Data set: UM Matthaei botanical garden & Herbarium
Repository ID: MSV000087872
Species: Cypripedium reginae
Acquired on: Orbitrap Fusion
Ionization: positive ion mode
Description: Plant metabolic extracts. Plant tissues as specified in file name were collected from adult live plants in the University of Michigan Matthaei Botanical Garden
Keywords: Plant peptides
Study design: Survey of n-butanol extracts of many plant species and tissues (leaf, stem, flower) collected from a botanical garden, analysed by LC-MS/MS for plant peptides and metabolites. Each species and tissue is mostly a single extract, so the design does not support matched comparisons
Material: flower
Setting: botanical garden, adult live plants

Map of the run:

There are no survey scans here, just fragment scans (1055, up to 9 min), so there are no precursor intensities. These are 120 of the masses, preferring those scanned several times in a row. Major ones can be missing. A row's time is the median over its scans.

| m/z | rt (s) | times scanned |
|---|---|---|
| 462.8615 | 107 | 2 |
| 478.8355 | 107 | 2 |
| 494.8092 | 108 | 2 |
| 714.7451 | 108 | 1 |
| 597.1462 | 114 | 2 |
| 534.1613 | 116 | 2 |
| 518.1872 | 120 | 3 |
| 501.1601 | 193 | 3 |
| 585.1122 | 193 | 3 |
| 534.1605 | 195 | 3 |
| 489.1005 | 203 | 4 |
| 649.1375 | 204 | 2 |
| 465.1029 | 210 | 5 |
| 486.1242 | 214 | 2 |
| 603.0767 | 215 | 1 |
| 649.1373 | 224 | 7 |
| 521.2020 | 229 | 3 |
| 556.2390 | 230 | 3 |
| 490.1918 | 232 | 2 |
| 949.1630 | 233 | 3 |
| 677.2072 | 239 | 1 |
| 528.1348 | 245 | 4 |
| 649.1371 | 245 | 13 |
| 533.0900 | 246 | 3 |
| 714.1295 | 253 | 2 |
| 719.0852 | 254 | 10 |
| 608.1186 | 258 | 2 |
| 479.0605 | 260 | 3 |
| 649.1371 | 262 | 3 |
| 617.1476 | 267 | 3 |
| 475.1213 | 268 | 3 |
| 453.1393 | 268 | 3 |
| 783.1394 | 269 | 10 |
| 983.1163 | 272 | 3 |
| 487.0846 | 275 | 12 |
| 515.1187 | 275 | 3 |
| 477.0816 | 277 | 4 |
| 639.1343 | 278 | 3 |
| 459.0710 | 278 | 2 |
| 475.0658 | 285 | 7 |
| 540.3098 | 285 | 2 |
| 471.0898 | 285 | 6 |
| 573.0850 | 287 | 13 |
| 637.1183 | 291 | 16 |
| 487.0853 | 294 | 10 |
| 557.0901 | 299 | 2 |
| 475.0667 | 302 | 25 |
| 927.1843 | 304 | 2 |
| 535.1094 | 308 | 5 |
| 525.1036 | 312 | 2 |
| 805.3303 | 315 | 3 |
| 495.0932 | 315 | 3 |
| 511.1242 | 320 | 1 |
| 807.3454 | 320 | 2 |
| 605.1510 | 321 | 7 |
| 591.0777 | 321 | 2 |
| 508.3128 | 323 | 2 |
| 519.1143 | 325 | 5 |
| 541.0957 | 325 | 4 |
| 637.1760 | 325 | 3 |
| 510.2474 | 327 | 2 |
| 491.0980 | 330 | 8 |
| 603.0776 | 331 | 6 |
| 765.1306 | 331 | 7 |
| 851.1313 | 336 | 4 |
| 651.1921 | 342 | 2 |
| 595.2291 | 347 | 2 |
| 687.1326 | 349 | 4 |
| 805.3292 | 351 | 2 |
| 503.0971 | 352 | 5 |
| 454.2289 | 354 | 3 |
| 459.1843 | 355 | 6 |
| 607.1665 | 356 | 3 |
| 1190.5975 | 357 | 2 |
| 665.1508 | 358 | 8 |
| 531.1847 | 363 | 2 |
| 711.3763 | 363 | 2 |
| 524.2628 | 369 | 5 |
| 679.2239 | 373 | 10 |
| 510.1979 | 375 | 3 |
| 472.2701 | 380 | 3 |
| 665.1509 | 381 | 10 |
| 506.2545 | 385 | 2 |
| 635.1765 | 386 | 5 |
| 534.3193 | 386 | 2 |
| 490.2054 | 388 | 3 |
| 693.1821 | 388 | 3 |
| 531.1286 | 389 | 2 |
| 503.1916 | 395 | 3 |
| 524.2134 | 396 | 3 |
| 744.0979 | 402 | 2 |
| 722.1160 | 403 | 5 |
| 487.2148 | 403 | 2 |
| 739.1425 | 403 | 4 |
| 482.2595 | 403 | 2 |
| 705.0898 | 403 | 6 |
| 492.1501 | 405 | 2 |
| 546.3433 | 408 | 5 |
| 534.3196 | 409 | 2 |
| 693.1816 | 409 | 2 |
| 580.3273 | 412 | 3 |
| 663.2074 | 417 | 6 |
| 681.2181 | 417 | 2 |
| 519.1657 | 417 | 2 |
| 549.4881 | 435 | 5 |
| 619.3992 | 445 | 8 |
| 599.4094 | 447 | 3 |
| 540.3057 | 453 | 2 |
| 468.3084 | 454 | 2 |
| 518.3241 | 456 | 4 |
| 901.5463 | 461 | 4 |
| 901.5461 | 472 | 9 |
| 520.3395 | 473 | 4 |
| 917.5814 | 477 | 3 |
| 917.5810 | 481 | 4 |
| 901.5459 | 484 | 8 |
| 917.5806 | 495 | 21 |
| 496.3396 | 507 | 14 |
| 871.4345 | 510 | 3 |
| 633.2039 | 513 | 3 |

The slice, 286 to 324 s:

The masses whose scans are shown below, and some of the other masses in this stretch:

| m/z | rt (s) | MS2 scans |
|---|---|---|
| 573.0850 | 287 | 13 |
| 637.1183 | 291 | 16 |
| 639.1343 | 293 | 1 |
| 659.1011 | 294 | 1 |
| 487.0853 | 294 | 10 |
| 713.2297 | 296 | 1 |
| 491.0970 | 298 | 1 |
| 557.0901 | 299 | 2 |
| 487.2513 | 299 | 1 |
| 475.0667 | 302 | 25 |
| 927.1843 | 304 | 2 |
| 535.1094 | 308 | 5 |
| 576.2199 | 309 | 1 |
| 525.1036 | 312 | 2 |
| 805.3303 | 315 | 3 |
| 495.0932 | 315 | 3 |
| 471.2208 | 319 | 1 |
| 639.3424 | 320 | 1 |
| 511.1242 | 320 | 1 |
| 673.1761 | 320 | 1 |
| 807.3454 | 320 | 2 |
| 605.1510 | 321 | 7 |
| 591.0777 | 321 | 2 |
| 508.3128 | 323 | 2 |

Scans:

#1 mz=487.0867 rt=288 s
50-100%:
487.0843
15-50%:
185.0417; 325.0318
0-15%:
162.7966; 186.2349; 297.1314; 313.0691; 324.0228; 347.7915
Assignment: Peaks explained: 325.0318 C15H10NaO7+, 185.0417 C6H10NaO5+. Ion formula C21H20NaO12+; adduct and structure open.
Chance of each structure for C21H20O12 [M+Na]+: Hyperoside, O=c1c(OC2OC(CO)C(O)C(O)C2O)c(-c2ccc(O)c(O)c2)oc2cc(O)cc(O)c12 14% | Isoquercitroside, O=c1c(OC2OC(C(O)CO)C(O)C2O)c(-c2ccc(O)c(O)c2)oc2cc(O)cc(O)c12 7% | not listed 79%

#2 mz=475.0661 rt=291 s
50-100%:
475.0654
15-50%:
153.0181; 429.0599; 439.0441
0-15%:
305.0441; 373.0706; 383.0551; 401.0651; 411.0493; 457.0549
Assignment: Fragments: 457.0549 C25H13O9+, 429.0599 C24H13O8+, 401.0651 C23H13O7+, 153.0181 C7H5O4+. Best ion formula, uncertain: C25H15O10+.

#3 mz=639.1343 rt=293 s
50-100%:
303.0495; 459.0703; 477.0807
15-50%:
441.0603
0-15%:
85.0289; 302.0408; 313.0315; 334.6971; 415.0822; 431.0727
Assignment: Mass differences fit C6H10O5 to 477.0807, C6H12O6 to 459.0703. Assigned product ions: 459.0703 C25H15O9+, 441.0603 C25H13O8+, 303.0495 C15H11O7+, 85.0289 C4H5O2+. C31H27O15+; most likely C31H26O15 as [M+H]+. No structure assigned.

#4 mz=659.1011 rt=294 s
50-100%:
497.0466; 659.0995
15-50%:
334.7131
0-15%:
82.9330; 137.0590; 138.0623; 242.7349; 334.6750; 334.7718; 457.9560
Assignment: Ion formula C31H24NaO15+; adduct and structure open. This ion alone may not settle the call.

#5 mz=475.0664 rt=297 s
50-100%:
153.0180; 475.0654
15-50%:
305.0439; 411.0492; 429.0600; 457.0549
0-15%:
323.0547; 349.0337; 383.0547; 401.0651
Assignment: Assigned product ions: 429.0600 C24H13O8+, 153.0180 C7H5O4+. Best ion formula, uncertain: C25H15O10+.

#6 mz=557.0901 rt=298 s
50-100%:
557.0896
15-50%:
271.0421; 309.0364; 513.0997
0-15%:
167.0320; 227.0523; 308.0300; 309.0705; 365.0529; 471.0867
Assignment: Assigned product ions: 513.0997 C23H22NaO12+, 309.0364 C15H10NaO6+, 271.0421 C9H12NaO8+, 227.0523 C8H12NaO6+. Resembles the [M+Na]+ spectrum of Quercetin 3-O-malonylglucoside (O=C(O)CC(=O)OCC1OC(Oc2c(-c3ccc(O)c(O)c3)oc3cc(O)cc(O)c3c2=O)C(O)C(O)C1O, m/z 573.0851); the precursor differs by -O. Ion C24H22NaO14+, neutral C24H22O14. Treat the relationship as a lead only.

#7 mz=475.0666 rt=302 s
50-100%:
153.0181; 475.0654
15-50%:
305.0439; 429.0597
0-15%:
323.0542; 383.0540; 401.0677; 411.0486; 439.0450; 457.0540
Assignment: Mass differences fit 2 H2O to 439.0450, C2H2O3 to 401.0677. Peaks explained: 429.0597 C24H13O8+, 153.0181 C7H5O4+. C25H15O10+; most likely C25H14O10 as [M+H]+. No structure assigned.

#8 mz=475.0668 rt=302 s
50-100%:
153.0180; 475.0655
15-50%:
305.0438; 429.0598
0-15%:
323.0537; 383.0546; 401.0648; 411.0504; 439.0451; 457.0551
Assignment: Mass differences fit 2 H2O to 439.0451, CH2O2 + H2O to 411.0504. Assigned ions: 429.0598 C24H13O8+, 153.0180 C7H5O4+. C25H15O10+; most likely C25H14O10 as [M+H]+. No structure assigned.

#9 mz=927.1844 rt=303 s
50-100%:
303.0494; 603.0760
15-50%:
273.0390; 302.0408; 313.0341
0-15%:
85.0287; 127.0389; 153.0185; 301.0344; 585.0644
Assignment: Low-mass fragments fit 127.0389 C6H7O3+, 85.0287 C4H5O2+. No formula scored well. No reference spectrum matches.

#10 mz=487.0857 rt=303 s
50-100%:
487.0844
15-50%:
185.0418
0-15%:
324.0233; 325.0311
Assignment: [M+Na]+ of C21H20O12; a weak lead is Hyperoside, O=c1c(OC2OC(CO)C(O)C(O)C2O)c(-c2ccc(O)c(O)c2)oc2cc(O)cc(O)c12 or something close to it. Class: Flavonoids.

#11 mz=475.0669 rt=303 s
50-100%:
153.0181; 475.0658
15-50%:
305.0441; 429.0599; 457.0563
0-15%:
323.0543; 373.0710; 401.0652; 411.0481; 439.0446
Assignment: Mass differences fit H2O to 457.0563. Assigned ions: 457.0563 C25H13O9+, 429.0599 C24H13O8+, 401.0652 C23H13O7+, 373.0710 C22H13O6+, 153.0181 C7H5O4+. C25H15O10+; most likely C25H14O10 as [M+H]+. No structure assigned.

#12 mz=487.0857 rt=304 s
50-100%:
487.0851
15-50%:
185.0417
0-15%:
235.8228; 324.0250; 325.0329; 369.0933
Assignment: Mass differences fit C6H10O5 to 325.0329. Assigned product ions: 325.0329 C15H10NaO7+, 185.0417 C6H10NaO5+. [M+Na]+ of C21H20O12; a weak lead is Hyperoside, O=c1c(OC2OC(CO)C(O)C(O)C2O)c(-c2ccc(O)c(O)c2)oc2cc(O)cc(O)c12 or something close to it. Class: Flavonoids.

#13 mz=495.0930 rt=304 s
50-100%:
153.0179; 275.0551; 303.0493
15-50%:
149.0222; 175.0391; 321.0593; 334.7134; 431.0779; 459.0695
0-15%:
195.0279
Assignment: Mass differences fit CH2O2 + H2O to 431.0779. Peaks explained: 303.0493 C15H11O7+, 275.0551 C14H11O6+. Best ion formula, uncertain: C25H19O11+.

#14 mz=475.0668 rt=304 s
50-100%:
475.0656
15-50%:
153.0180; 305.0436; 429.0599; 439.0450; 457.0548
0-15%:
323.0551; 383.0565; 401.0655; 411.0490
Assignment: Mass differences fit 2 H2O to 439.0450. Assigned product ions: 429.0599 C24H13O8+, 153.0180 C7H5O4+. C25H15O10+; most likely C25H14O10 as [M+H]+. No structure assigned.

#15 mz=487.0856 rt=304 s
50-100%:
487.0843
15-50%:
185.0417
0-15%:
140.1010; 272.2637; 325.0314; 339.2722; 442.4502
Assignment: Peaks explained: 325.0314 C15H10NaO7+, 185.0417 C6H10NaO5+. Best ion formula, uncertain: C21H20NaO12+.
Chance of each structure for C21H20O12 [M+Na]+: Hyperoside, O=c1c(OC2OC(CO)C(O)C(O)C2O)c(-c2ccc(O)c(O)c2)oc2cc(O)cc(O)c12 33% | Isoquercitroside, O=c1c(OC2OC(C(O)CO)C(O)C2O)c(-c2ccc(O)c(O)c2)oc2cc(O)cc(O)c12 3% | not listed 64%

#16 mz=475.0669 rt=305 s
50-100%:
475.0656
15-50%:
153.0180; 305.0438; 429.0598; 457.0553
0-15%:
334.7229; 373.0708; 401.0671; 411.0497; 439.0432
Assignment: Mass differences fit C2H2O3 to 401.0671. C25H15O10+; most likely C25H14O10 as [M+H]+. No structure assigned.

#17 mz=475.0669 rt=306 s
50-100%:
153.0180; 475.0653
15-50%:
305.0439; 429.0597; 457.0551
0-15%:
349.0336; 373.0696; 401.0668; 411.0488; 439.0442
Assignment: Mass differences fit C2H2O3 to 401.0668. Fragments: 457.0551 C25H13O9+, 401.0668 C23H13O7+, 153.0180 C7H5O4+. C25H15O10+; most likely C25H14O10 as [M+H]+. No structure assigned.

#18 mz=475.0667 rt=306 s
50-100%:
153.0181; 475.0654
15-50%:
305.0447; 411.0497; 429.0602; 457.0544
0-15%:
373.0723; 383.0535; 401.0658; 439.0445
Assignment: Mass differences fit C2H2O3 to 401.0658. Fragments: 429.0602 C24H13O8+, 153.0181 C7H5O4+. C25H15O10+; most likely C25H14O10 as [M+H]+. No structure assigned.

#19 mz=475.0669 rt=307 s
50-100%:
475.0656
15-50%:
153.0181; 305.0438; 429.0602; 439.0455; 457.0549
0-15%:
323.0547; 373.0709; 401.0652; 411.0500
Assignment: Mass differences fit 2 H2O to 439.0455. Peaks explained: 457.0549 C25H13O9+, 429.0602 C24H13O8+, 401.0652 C23H13O7+, 153.0181 C7H5O4+. C25H15O10+; most likely C25H14O10 as [M+H]+. No structure assigned.

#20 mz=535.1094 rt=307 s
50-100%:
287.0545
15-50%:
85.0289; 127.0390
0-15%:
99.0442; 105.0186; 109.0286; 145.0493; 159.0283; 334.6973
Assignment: Peaks explained: 287.0545 C15H11O6+, 85.0289 C4H5O2+. [M+H]+ of C24H22O14; probably UNII-Y21Y84KXUM, O=C(O)CC(=O)OCC1OC(Oc2c(-c3ccc(O)cc3)oc3cc(O)cc(O)c3c2=O)C(O)C(O)C1O or a near isomer. Class: Flavonoids.

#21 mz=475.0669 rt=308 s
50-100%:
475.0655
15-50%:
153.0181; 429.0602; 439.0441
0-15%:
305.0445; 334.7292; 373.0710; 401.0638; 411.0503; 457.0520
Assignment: Mass differences fit CH2O2 + H2O to 411.0503. Peaks explained: 429.0602 C24H13O8+, 373.0710 C22H13O6+, 153.0181 C7H5O4+. C25H15O10+; most likely C25H14O10 as [M+H]+. No structure assigned.

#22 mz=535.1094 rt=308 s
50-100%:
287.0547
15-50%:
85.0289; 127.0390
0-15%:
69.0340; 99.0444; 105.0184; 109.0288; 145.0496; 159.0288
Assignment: Peaks explained: 287.0547 C15H11O6+, 159.0288 C6H7O5+, 145.0496 C6H9O4+, 127.0390 C6H7O3+, 99.0444 C5H7O2+, 85.0289 C4H5O2+. [M+H]+ of C24H22O14; probably UNII-Y21Y84KXUM, O=C(O)CC(=O)OCC1OC(Oc2c(-c3ccc(O)cc3)oc3cc(O)cc(O)c3c2=O)C(O)C(O)C1O or a near isomer. Class: Flavonoids.

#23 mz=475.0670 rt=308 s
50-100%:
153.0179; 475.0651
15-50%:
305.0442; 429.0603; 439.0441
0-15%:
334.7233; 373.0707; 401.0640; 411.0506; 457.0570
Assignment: Mass differences fit H2O to 457.0570, CH2O2 + H2O to 411.0506. Peaks explained: 429.0603 C24H13O8+, 153.0179 C7H5O4+. C25H15O10+; most likely C25H14O10 as [M+H]+. No structure assigned.

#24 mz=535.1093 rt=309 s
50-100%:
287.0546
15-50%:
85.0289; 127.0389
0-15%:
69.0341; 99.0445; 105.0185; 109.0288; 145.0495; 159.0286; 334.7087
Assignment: Fragment formulas: 287.0546 C15H11O6+, 85.0289 C4H5O2+. [M+H]+ of C24H22O14; probably UNII-Y21Y84KXUM, O=C(O)CC(=O)OCC1OC(Oc2c(-c3ccc(O)cc3)oc3cc(O)cc(O)c3c2=O)C(O)C(O)C1O or a near isomer. Class: Flavonoids.

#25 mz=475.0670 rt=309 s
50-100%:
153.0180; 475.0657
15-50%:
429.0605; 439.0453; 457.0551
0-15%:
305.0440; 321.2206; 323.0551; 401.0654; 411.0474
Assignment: Mass differences fit 2 H2O to 439.0453. Peaks explained: 457.0551 C25H13O9+, 429.0605 C24H13O8+, 153.0180 C7H5O4+. C25H15O10+; most likely C25H14O10 as [M+H]+. No structure assigned.

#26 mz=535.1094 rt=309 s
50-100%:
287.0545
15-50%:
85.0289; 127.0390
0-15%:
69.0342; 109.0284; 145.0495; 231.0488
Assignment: [M+H]+ of C24H22O14; probably UNII-Y21Y84KXUM, O=C(O)CC(=O)OCC1OC(Oc2c(-c3ccc(O)cc3)oc3cc(O)cc(O)c3c2=O)C(O)C(O)C1O or a near isomer. Class: Flavonoids.

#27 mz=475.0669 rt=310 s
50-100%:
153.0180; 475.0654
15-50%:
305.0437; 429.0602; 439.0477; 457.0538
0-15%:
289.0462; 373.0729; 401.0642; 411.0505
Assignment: Mass differences fit CH2O2 + H2O to 411.0505. Assigned ions: 429.0602 C24H13O8+, 153.0180 C7H5O4+. C25H15O10+; most likely C25H14O10 as [M+H]+. No structure assigned.

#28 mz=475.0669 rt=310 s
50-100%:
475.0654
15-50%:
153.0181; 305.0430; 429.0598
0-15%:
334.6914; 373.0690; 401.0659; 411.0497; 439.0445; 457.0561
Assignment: Mass differences fit H2O to 457.0561, C2H2O3 to 401.0659. Assigned product ions: 457.0561 C25H13O9+, 429.0598 C24H13O8+, 153.0181 C7H5O4+. C25H15O10+; most likely C25H14O10 as [M+H]+. No structure assigned.

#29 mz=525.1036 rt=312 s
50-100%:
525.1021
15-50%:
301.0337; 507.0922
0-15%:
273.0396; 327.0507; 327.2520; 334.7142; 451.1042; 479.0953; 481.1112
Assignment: Mass differences fit C2H2O3 to 451.1042. Fragment formulas: 507.0922 C26H19O11+, 327.0507 C17H11O7+, 301.0337 C15H9O7+, 273.0396 C14H9O6+. Best ion formula, uncertain: C26H21O12+.

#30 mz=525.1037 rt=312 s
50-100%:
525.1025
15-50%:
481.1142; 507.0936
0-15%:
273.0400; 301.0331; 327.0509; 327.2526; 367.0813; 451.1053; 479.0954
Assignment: Mass differences fit H2O to 507.0936, CO2 to 481.1142. Assigned ions: 507.0936 C26H19O11+, 481.1142 C25H21O10+, 327.0509 C17H11O7+. Best ion formula, uncertain: C26H21O12+.
Chance of each structure for C26H20O12 [M+H]+: COc1cc(C2Oc3cc4oc(-c5ccc(O)c(O)c5)cc(=O)c4c(O)c3OC2C(=O)O)cc(OC)c1O (in silico) 11% | COc1cc(C2Oc3cc(O)c4c(=O)cc(-c5ccc(O)c(O)c5)oc4c3OC2C(=O)O)cc(OC)c1O (in silico) 5% | not listed 84%

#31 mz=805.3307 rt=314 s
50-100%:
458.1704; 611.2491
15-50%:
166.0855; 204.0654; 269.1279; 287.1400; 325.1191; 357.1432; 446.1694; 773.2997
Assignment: Fragments: 458.1704 C26H24N3O5+, 325.1191 C18H17N2O4+, 287.1400 C16H19N2O3+, 204.0654 C11H10NO3+. Tentative: Ep-PxB-5 (C41H48N4O13, [M+H]+), C=CC1=C(C)C(=Cc2[nH]c(C3c4[nH]c(Cc5[nH]c(C=O)c(C)c5CCOC5OC(CO)C(O)C(O)C5O)c(C)c4C(=O)C3C(=O)OC)c(CCC(=O)O)c2C)NC1=O, or a close isomer.

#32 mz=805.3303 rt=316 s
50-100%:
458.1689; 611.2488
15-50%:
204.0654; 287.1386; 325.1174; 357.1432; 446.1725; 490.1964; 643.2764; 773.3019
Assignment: Neutral losses: CH4O (methanol) to 773.3019. Tentative: Ep-PxB-5 (C41H48N4O13, [M+H]+), C=CC1=C(C)C(=Cc2[nH]c(C3c4[nH]c(Cc5[nH]c(C=O)c(C)c5CCOC5OC(CO)C(O)C(O)C5O)c(C)c4C(=O)C3C(=O)OC)c(CCC(=O)O)c2C)NC1=O, or a close isomer.

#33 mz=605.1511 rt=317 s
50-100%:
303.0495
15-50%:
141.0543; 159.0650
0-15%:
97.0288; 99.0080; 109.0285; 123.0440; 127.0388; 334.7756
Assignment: Assigned product ions: 303.0495 C15H11O7+, 159.0650 C7H11O4+, 141.0543 C7H9O3+, 123.0440 C7H7O2+. C28H29O15+; most likely C28H28O15 as [M+H]+. No structure assigned.

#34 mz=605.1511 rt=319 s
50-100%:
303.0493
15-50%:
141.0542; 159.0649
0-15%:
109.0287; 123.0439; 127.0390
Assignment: Assigned product ions: 303.0493 C15H11O7+, 159.0649 C7H11O4+, 141.0542 C7H9O3+. Best ion formula, uncertain: C28H29O15+.

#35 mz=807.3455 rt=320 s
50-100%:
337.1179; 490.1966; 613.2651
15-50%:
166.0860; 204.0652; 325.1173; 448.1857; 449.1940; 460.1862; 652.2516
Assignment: Assigned ions: 490.1966 C27H28N3O6+, 337.1179 C19H17N2O4+. C41H51N4O13+; most likely C41H50N4O13 as [M+H]+. No structure assigned. Class: Tetrapyrroles and derivatives.
Chance of each structure for C41H50N4O13 [M+H]+: C=CC1=C(C)C(Cc2[nH]c(C3c4[nH]c(Cc5[nH]c(C=O)c(C)c5CCOC5OC(CO)C(O)C(O)C5O)c(C)c4C(=O)C3C(=O)OC)c(CCC(=O)O)c2C)NC1=O 48% | not listed 52%

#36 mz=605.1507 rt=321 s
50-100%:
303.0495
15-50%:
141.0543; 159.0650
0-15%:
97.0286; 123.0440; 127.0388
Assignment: Peaks explained: 303.0495 C15H11O7+, 159.0650 C7H11O4+, 141.0543 C7H9O3+. Best ion formula, uncertain: C28H29O15+.

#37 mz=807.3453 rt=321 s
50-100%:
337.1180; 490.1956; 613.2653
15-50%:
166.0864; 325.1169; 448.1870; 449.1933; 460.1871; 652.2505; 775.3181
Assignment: Fragment formulas: 460.1871 C26H26N3O5+, 337.1180 C19H17N2O4+. C41H51N4O13+; most likely C41H50N4O13 as [M+H]+. No structure assigned. Class: Tetrapyrroles and derivatives.
Chance of each structure for C41H50N4O13 [M+H]+: C=CC1=C(C)C(Cc2[nH]c(C3c4[nH]c(Cc5[nH]c(C=O)c(C)c5CCOC5OC(CO)C(O)C(O)C5O)c(C)c4C(=O)C3C(=O)OC)c(CCC(=O)O)c2C)NC1=O 48% | not listed 52%

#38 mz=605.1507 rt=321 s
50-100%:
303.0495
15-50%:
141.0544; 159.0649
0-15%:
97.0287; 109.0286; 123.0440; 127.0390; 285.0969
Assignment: Fragment formulas: 303.0495 C15H11O7+, 159.0649 C7H11O4+, 141.0544 C7H9O3+. Best ion formula, uncertain: C28H29O15+.

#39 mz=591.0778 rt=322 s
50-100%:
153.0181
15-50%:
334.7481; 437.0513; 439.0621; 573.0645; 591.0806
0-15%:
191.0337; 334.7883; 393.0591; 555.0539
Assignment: Best ion formula, uncertain: C29H19O14+. This scan alone may not settle the call.

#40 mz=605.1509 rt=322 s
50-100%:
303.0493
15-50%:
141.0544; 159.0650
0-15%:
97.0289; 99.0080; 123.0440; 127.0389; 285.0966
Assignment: Assigned ions: 303.0493 C15H11O7+, 159.0650 C7H11O4+, 141.0544 C7H9O3+. Best ion formula, uncertain: C28H29O15+.

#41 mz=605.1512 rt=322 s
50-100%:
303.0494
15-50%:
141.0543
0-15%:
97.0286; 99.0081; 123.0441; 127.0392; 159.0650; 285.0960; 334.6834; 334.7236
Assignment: C28H29O15+; most likely C28H28O15 as [M+H]+. No structure assigned.

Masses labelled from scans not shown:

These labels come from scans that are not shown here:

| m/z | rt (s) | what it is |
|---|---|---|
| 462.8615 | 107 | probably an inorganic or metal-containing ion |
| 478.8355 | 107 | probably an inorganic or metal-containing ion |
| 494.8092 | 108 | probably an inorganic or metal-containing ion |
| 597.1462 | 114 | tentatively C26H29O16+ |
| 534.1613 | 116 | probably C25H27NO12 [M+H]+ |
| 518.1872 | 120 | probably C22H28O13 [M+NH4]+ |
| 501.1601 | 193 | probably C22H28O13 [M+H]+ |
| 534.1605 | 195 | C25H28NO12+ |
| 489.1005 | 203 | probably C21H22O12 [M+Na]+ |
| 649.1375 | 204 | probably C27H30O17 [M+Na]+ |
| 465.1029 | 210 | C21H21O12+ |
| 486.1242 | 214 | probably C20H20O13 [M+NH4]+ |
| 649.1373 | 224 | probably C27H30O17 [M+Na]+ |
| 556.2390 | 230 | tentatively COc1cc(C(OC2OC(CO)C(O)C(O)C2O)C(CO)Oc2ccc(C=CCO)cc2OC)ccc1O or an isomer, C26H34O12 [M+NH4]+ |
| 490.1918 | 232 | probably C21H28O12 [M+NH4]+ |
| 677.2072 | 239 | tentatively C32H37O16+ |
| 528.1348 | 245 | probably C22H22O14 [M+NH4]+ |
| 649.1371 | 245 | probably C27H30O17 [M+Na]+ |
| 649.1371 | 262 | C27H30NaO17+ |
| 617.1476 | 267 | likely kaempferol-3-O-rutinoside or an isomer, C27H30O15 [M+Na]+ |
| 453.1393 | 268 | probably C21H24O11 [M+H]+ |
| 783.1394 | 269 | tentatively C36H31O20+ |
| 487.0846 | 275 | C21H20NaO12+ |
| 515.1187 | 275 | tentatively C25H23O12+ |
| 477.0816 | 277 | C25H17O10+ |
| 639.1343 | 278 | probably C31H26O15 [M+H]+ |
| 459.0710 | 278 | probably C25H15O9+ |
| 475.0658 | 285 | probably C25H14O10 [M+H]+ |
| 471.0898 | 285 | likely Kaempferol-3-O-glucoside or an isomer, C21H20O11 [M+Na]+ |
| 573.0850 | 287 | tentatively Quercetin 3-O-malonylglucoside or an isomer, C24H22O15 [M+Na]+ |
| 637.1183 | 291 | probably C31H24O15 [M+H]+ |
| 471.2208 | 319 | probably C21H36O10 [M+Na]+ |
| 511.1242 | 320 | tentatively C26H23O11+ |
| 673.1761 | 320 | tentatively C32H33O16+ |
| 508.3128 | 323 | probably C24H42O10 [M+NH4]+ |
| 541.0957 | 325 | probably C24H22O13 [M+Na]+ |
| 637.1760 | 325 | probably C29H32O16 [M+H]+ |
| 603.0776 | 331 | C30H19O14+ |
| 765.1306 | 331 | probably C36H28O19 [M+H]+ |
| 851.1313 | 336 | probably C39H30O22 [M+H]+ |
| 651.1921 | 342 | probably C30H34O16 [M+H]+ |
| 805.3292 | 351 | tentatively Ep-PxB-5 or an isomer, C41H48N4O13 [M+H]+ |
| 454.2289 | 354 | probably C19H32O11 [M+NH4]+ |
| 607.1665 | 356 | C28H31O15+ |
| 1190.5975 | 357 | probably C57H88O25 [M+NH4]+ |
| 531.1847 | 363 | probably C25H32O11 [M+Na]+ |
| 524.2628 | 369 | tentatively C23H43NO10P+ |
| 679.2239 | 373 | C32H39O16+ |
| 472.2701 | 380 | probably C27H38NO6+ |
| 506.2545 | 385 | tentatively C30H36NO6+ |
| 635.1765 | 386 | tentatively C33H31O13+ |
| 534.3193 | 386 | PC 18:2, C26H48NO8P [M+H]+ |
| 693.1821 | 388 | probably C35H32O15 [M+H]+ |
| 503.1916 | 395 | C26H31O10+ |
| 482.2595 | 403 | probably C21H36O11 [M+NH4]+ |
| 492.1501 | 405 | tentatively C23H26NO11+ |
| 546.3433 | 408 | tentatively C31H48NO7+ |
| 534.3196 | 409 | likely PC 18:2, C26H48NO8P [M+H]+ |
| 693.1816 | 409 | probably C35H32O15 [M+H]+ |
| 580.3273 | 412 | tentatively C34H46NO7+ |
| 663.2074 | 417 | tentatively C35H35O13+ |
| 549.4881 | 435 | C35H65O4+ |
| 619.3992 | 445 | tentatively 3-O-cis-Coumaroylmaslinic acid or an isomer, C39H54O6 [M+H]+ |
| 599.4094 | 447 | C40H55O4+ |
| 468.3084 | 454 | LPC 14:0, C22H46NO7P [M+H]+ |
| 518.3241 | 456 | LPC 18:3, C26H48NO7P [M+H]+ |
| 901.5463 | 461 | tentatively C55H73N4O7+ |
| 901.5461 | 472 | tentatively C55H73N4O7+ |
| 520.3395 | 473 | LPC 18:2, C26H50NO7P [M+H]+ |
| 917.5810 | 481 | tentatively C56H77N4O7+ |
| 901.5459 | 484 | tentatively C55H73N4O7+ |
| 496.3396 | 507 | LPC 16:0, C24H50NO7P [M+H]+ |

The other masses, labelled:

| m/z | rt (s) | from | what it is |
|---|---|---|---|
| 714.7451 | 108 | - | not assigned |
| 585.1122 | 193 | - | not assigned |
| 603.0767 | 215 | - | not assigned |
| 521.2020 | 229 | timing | probably [M+H-H2O]+ of the molecule that gives 556.2390 (C26H34O12) |
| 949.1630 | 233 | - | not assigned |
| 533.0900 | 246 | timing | probably [M+Na]+ of the molecule that gives 528.1348 (C22H22O14) |
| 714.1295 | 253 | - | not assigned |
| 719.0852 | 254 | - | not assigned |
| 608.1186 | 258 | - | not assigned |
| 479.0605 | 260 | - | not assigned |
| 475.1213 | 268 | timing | probably [M+Na]+ of the molecule that gives 453.1393 (C21H24O11) |
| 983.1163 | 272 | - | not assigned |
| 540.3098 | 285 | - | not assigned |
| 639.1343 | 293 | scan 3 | probably C31H26O15 [M+H]+ |
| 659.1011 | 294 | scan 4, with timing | probably [M+Na]+ of the molecule that gives 637.1183 (C31H24O15) |
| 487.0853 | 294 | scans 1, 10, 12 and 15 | tentatively Hyperoside or an isomer, C21H20O12 [M+Na]+ |
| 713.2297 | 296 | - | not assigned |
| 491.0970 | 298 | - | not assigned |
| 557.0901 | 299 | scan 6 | probably C24H22O14 [M+Na]+ |
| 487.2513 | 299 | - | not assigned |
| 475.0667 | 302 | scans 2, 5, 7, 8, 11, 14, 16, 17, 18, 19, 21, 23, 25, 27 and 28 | probably C25H14O10 [M+H]+ |
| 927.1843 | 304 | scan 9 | not assigned |
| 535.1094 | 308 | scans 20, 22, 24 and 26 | likely UNII-Y21Y84KXUM or an isomer, C24H22O14 [M+H]+ |
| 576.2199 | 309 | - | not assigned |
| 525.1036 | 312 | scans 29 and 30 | tentatively C26H21O12+ |
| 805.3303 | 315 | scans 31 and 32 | tentatively Ep-PxB-5 or an isomer, C41H48N4O13 [M+H]+ |
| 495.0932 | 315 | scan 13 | tentatively C25H19O11+ |
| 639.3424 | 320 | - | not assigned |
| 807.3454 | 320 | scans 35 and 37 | probably C41H50N4O13 [M+H]+ |
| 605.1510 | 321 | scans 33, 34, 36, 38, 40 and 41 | probably C28H28O15 [M+H]+ |
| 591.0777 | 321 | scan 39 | tentatively C29H19O14+ |
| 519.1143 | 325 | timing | probably [M+H]+ of the molecule that gives 541.0957 (C24H22O13) |
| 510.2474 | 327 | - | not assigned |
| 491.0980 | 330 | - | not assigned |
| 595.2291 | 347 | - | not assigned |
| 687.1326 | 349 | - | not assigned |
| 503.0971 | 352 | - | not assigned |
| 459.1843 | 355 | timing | probably [M+Na]+ of the molecule that gives 454.2289 (C19H32O11) |
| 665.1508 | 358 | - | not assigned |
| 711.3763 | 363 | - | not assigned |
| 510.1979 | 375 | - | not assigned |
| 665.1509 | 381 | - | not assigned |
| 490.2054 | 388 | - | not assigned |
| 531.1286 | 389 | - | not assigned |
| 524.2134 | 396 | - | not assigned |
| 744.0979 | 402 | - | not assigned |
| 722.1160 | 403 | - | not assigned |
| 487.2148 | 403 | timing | probably [M+Na]+ of the molecule that gives 482.2595 (C21H36O11) |
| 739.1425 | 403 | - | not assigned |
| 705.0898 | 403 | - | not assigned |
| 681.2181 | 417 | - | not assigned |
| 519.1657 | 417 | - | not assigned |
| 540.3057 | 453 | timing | probably [M+Na]+ of the molecule that gives 518.3241 (LPC 18:3) |
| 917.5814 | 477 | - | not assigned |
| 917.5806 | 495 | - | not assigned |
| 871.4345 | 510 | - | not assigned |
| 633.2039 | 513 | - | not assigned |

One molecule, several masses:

- At 230 s, 2 masses probably come from one molecule, tentatively COc1cc(C(OC2OC(CO)C(O)C(O)C2O)C(CO)Oc2ccc(C=CCO)cc2OC)ccc1O or an isomer (C26H34O12): 556.2390 [M+NH4]+ and 521.2020 [M+H-H2O]+.
- At 245 s, 2 masses probably come from one molecule, C22H22O14: 528.1348 [M+NH4]+ and 533.0900 [M+Na]+.
- At 268 s, 2 masses probably come from one molecule, C21H24O11: 453.1393 [M+H]+ and 475.1213 [M+Na]+.
- At 291 s, 2 masses probably come from one molecule, C31H24O15: 637.1183 [M+H]+ and 659.1011 [M+Na]+.
- At 325 s, 2 masses probably come from one molecule, C24H22O13: 541.0957 [M+Na]+ and 519.1143 [M+H]+.
- At 354 s, 2 masses probably come from one molecule, C19H32O11: 454.2289 [M+NH4]+ and 459.1843 [M+Na]+.
- At 403 s, 2 masses probably come from one molecule, C21H36O11: 482.2595 [M+NH4]+ and 487.2148 [M+Na]+.
- At 456 s, 2 masses probably come from one molecule, LPC 18:3 (C26H48NO7P): 518.3241 [M+H]+ and 540.3057 [M+Na]+.